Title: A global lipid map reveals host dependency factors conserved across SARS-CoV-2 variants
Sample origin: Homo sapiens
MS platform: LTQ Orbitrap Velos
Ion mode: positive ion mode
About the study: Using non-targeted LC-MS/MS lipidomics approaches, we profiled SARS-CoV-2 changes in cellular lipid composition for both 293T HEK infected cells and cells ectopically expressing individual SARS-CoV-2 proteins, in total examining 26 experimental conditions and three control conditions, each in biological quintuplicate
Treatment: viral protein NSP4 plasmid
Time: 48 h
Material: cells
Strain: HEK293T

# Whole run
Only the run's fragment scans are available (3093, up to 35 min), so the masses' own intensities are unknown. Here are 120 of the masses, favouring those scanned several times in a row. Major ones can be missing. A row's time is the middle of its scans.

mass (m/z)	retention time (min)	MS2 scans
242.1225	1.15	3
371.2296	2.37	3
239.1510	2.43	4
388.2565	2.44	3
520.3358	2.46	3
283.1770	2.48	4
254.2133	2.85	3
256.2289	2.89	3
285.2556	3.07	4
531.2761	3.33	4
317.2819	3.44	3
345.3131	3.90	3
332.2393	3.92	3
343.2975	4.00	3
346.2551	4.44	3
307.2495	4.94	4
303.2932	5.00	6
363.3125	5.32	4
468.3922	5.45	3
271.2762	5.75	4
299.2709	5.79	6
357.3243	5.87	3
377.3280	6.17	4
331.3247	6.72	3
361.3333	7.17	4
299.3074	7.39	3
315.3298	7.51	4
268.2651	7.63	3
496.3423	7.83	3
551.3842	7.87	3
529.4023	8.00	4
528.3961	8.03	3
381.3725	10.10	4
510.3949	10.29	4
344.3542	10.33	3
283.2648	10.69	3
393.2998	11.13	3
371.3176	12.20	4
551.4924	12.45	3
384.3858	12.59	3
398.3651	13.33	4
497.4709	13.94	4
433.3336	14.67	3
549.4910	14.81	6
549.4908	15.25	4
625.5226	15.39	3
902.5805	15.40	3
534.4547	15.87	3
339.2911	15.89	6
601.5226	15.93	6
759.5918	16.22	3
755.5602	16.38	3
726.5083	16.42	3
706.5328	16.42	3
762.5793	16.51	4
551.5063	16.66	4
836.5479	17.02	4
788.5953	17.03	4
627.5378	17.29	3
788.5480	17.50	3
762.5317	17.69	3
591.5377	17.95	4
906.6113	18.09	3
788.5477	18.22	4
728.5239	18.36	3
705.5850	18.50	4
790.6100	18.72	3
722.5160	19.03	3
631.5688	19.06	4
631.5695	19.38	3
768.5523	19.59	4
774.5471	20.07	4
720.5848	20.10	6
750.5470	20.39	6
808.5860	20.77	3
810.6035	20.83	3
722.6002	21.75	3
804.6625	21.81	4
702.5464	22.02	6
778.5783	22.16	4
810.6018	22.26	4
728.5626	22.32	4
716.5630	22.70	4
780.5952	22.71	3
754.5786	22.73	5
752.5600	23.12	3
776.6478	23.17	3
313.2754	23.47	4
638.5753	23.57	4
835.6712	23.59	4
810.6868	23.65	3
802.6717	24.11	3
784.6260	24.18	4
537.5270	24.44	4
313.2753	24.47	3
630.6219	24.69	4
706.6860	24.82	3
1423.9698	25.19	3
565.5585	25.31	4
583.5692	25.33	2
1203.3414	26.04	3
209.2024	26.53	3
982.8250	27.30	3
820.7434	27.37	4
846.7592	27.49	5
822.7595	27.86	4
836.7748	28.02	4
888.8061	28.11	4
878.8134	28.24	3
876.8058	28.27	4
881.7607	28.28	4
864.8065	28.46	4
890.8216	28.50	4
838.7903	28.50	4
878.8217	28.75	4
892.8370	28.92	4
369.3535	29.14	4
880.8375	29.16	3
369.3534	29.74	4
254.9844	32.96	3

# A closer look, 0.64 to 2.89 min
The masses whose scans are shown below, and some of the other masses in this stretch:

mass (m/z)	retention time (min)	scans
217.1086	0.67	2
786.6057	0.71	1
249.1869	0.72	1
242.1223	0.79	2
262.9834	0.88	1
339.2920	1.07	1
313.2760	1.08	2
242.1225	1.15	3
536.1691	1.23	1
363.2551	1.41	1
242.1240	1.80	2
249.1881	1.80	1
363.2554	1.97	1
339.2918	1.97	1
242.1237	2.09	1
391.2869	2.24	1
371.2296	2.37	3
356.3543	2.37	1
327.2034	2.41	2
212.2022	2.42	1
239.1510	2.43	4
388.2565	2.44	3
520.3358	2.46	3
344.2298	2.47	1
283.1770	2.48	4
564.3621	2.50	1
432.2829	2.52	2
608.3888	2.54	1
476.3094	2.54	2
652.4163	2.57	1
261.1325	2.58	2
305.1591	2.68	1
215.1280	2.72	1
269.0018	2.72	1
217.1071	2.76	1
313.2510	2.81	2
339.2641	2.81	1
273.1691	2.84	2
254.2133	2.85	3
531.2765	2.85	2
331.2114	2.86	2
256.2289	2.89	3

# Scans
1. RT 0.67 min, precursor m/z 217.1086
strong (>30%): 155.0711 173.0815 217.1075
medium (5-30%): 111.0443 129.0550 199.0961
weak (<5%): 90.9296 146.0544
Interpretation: Formula only (level 4): C10H16O5, [M+H]+.
Fragment ions:
- 217.1075: precursor
- 173.0815: C8H13O4+ loss of C2H4O
- 155.0711: C8H11O3+ loss of C2H6O2
- 129.0550: C6H9O3+ loss of C4H8O2
- 111.0443: C6H7O2+

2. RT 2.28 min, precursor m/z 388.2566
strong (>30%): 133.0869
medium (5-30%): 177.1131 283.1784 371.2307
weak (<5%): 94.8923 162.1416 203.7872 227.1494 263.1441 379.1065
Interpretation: Octaethylene glycol, OCCOCCOCCOCCOCCOCCOCCOCCO; C16H34O9, [M+NH4]+. No standard was run. Confidence 0.90.
Fragment ions:
- 371.2307: C16H35O9+ loss of NH3
- 177.1131: C8H17O4+ (*CCOCCOCCOCCO)
- 133.0869: C6H13O3+ (*CCOCCOCCO)
Structure candidates for C16H34O9 [M+NH4]+, most likely first:
- Octaethylene glycol, OCCOCCOCCOCCOCCOCCOCCOCCO: 90%
- other: 10%

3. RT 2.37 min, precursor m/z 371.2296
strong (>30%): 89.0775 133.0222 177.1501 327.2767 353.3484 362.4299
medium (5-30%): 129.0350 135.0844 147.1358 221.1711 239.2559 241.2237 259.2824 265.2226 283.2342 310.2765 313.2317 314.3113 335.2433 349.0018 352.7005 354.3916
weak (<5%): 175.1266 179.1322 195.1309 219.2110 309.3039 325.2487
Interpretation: Appears at about the same time as scan 2, and together they fit one molecule, C16H34O9, as [M+NH4]+ there and [M+H]+ here. That would make the ion C16H35O9+.

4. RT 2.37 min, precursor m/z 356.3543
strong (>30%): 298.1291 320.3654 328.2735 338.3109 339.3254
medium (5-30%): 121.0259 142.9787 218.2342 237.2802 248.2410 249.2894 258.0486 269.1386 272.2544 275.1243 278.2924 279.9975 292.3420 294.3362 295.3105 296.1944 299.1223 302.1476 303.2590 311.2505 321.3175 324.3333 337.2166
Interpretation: Tentative composition C22H46NO2+. Some main peaks are unassigned, so the spectrum may be mixed.

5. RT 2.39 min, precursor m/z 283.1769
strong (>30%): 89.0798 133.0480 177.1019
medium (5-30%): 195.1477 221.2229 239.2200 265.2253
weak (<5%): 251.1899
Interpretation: The ion is C12H27O7+. A better scan would help confirm this. Some main peaks are unassigned, so the spectrum may be mixed.

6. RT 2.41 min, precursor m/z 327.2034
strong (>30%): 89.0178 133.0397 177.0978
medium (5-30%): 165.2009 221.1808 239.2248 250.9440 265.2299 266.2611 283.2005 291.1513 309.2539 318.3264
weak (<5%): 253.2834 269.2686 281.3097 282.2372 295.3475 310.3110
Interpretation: The ion is C14H31O8+. A better scan would help confirm this. Some main peaks are unassigned, so the spectrum may be mixed.

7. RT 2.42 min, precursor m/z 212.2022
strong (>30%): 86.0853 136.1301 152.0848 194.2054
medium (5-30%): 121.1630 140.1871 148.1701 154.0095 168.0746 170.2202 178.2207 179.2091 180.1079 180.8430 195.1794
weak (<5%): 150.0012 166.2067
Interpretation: Tentative composition C13H26NO+. A better scan would help confirm this. Some main peaks are unassigned, so the spectrum may be mixed.

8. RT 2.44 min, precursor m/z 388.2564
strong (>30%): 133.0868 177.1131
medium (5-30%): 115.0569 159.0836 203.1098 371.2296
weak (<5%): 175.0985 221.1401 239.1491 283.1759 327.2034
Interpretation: [M+NH4]+ of C16H34O9, probably Octaethylene glycol, OCCOCCOCCOCCOCCOCCOCCOCCO. A better scan would help confirm this. Confidence 0.72.
Fragment ions:
- 371.2296: C16H35O9+ loss of NH3
- 283.1759: C12H27O7+ (*OCCOCCOCCOCCOCCOCCO)
- 177.1131: C8H17O4+ (*CCOCCOCCOCCO)
- 133.0868: C6H13O3+ (*CCOCCOCCO)
Structure candidates for C16H34O9 [M+NH4]+, most likely first:
- Octaethylene glycol, OCCOCCOCCOCCOCCOCCOCCOCCO: 72%
- other: 28%

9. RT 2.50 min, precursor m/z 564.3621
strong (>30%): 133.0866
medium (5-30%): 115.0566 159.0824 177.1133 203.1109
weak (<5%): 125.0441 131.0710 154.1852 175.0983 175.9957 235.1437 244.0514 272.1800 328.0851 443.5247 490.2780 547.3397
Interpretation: [M+NH4]+ of C24H50O13, probably dodecaethylene glycol, OCCOCCOCCOCCOCCOCCOCCOCCOCCOCCOCCOCCO. Confidence 0.74. Likely class: Organooxygen compounds.
Fragment ions:
- 177.1133: C8H17O4+ (*CCOCCOCCOCCO)
- 175.0983: C8H15O4+
- 133.0866: C6H13O3+ (*CCOCCOCCO)
Structure candidates for C24H50O13 [M+NH4]+, most likely first:
- dodecaethylene glycol, OCCOCCOCCOCCOCCOCCOCCOCCOCCOCCOCCOCCO: 74%
- other: 26%

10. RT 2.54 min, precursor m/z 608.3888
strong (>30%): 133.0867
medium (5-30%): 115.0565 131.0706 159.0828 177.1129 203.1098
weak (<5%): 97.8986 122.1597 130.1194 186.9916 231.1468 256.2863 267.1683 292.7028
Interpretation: [M+NH4]+ of C26H54O14, probably HO-PEG13-OH, OCCOCCOCCOCCOCCOCCOCCOCCOCCOCCOCCOCCOCCO. A better scan would help confirm this. Confidence 0.73.
Fragment ions:
- 177.1129: C8H17O4+ (*CCOCCOCCOCCO)
- 133.0867: C6H13O3+ (*CCOCCOCCO)
- 131.0706: C6H11O3+
Structure candidates for C26H54O14 [M+NH4]+, most likely first:
- HO-PEG13-OH, OCCOCCOCCOCCOCCOCCOCCOCCOCCOCCOCCOCCOCCO: 73%
- other: 27%

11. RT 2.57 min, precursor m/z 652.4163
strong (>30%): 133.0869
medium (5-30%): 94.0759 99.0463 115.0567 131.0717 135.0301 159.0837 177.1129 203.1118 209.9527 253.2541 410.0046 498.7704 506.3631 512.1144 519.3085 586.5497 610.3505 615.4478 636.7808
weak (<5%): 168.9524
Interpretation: [M+NH4]+ of C28H58O15, probably HO-PEG14-OH, OCCOCCOCCOCCOCCOCCOCCOCCOCCOCCOCCOCCOCCOCCO. A better scan would help confirm this. Confidence 0.72.
Fragment ions:
- 253.2541: C17H33O+
- 177.1129: C8H17O4+ (*CCOCCOCCOCCO)
- 135.0301: C4H7O5+
- 133.0869: C6H13O3+ (*CCOCCOCCO)
- 131.0717: C6H11O3+
Structure candidates for C28H58O15 [M+NH4]+, most likely first:
- HO-PEG14-OH, OCCOCCOCCOCCOCCOCCOCCOCCOCCOCCOCCOCCOCCOCCO: 72%
- other: 28%

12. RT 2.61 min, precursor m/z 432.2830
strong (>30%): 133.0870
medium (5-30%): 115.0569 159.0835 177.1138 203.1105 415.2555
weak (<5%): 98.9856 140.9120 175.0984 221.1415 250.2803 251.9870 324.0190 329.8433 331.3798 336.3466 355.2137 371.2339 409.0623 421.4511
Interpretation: [M+NH4]+ of C18H38O10, probably Nonaethylene glycol, OCCOCCOCCOCCOCCOCCOCCOCCOCCO. Confidence 0.78.
Fragment ions:
- 415.2555: C18H39O10+ loss of NH3
- 177.1138: C8H17O4+ (*CCOCCOCCOCCO)
- 133.0870: C6H13O3+ (*CCOCCOCCO)
Structure candidates for C18H38O10 [M+NH4]+, most likely first:
- Nonaethylene glycol, OCCOCCOCCOCCOCCOCCOCCOCCOCCO: 78%
- other: 22%

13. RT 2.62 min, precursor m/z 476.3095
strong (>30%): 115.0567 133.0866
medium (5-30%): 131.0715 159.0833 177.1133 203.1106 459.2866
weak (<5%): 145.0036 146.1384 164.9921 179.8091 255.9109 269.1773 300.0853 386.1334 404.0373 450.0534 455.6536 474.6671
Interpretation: [M+NH4]+ of C20H42O11, probably decaethylene glycol, OCCOCCOCCOCCOCCOCCOCCOCCOCCOCCO. A better scan would help confirm this. Confidence 0.72.
Fragment ions:
- 177.1133: C8H17O4+ (*CCOCCOCCOCCO)
- 133.0866: C6H13O3+ (*CCOCCOCCO)
- 131.0715: C6H11O3+
Structure candidates for C20H42O11 [M+NH4]+, most likely first:
- decaethylene glycol, OCCOCCOCCOCCOCCOCCOCCOCCOCCOCCO: 72%
- other: 28%

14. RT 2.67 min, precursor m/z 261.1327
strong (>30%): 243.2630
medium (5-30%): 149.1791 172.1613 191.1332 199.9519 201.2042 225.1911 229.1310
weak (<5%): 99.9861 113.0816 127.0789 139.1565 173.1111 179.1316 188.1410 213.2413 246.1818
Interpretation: Tentative composition C10H22NaO6+. A better scan would help confirm this. Some main peaks are unassigned, so the spectrum may be mixed.

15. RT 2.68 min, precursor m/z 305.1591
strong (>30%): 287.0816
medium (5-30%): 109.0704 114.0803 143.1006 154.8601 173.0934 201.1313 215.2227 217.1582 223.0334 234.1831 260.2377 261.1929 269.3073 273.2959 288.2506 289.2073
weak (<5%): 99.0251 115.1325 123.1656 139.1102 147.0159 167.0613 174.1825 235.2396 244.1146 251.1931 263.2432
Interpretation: Tentative composition C12H26NaO7+. Another ion of the same compound would help confirm this. Some main peaks are unassigned, so the spectrum may be mixed.

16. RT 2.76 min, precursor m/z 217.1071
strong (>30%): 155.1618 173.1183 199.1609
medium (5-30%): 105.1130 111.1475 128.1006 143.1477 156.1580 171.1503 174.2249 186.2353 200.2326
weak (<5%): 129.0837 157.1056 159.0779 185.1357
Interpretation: Neutral losses: CO2 to 173.1183. Low-mass fragments fit 173.1183 C9H17O3+.

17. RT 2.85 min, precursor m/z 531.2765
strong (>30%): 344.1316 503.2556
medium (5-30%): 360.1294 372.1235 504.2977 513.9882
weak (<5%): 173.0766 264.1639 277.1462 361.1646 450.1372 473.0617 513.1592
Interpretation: [M+H]+ of C30H30N10, probably Tris(benzyltriazolylmethyl)amine, c1ccc(Cn2cc(CN(Cc3cn(Cc4ccccc4)nn3)Cc3cn(Cc4ccccc4)nn3)nn2)cc1. Confidence 0.73. Likely class: Benzene and substituted derivatives. A better scan would help confirm this.
Fragment ions:
- 503.2556: C29H29N9+•
Structure candidates for C30H30N10 [M+H]+, most likely first:
- Tris(benzyltriazolylmethyl)amine, c1ccc(Cn2cc(CN(Cc3cn(Cc4ccccc4)nn3)Cc3cn(Cc4ccccc4)nn3)nn2)cc1: 73%
- c1ccc(Cc2n[nH]nc2CN(Cc2n[nH]nc2Cc2ccccc2)Cc2n[nH]nc2Cc2ccccc2)cc1: 4%
- other: 23%

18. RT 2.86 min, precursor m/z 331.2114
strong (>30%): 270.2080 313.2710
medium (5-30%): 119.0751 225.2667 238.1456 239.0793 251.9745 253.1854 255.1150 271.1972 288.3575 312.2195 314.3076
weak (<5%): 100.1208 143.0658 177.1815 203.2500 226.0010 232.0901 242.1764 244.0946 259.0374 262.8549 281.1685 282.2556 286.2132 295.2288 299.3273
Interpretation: Tentative composition C15H32NaO6+. Another ion of the same compound would help confirm this. Some main peaks are unassigned, so the spectrum may be mixed.

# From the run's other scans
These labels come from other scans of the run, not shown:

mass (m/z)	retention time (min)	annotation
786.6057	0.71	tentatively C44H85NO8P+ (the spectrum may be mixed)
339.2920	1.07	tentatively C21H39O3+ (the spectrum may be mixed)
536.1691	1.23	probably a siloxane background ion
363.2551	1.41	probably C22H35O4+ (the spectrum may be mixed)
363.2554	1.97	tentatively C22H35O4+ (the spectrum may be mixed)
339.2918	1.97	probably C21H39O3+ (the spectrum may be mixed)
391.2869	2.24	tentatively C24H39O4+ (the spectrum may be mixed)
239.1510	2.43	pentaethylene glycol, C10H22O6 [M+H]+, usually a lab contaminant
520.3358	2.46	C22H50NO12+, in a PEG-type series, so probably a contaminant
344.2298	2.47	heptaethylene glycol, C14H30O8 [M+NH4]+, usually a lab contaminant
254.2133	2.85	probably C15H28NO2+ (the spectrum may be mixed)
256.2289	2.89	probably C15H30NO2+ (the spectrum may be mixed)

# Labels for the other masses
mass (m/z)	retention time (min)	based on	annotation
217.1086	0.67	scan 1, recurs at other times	probably C10H16O5 [M+H]+ (perhaps background, or a peak's tail)
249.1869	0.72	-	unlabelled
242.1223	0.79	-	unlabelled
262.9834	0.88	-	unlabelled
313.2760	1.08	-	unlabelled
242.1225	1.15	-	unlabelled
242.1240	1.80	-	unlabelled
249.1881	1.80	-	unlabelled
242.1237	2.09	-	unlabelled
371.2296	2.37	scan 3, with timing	probably [M+H]+ of the molecule that gives 388.2565 (Octaethylene glycol), usually a lab contaminant
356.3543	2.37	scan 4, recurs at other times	tentatively C22H46NO2+ (the spectrum may be mixed) (perhaps background, or a peak's tail)
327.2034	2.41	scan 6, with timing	probably [M+H]+ of the molecule that gives 344.2298 (heptaethylene glycol), usually a lab contaminant
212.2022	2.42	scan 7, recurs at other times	tentatively C13H26NO+ (the spectrum may be mixed) (perhaps background, or a peak's tail)
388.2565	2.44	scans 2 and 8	Octaethylene glycol, C16H34O9 [M+NH4]+, usually a lab contaminant
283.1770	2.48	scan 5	probably C12H27O7+ (the spectrum may be mixed)
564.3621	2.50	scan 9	likely dodecaethylene glycol, C24H50O13 [M+NH4]+, usually a lab contaminant
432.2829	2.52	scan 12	likely Nonaethylene glycol, C18H38O10 [M+NH4]+, usually a lab contaminant
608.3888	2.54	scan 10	likely HO-PEG13-OH, C26H54O14 [M+NH4]+, usually a lab contaminant
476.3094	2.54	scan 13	likely decaethylene glycol, C20H42O11 [M+NH4]+, usually a lab contaminant
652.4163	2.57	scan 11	likely HO-PEG14-OH, C28H58O15 [M+NH4]+, usually a lab contaminant
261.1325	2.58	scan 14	tentatively C10H22NaO6+ (the spectrum may be mixed)
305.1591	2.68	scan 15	tentatively C12H26NaO7+ (the spectrum may be mixed)
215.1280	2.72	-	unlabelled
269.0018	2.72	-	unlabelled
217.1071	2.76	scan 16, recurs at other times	unlabelled (perhaps background, or a peak's tail)
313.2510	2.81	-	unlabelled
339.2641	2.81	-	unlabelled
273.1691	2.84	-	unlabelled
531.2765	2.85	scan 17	likely Tris(benzyltriazolylmethyl)amine, C30H30N10 [M+H]+, usually a lab contaminant
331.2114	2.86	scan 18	tentatively C15H32NaO6+ (the spectrum may be mixed)

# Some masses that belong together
- At 2.44 min, 2 masses probably come from one molecule, Octaethylene glycol (C16H34O9), usually a lab contaminant: 388.2565 [M+NH4]+ and 371.2296 [M+H]+.
- At 2.47 min, 2 masses probably come from one molecule, heptaethylene glycol (C14H30O8), usually a lab contaminant: 344.2298 [M+NH4]+ and 327.2034 [M+H]+.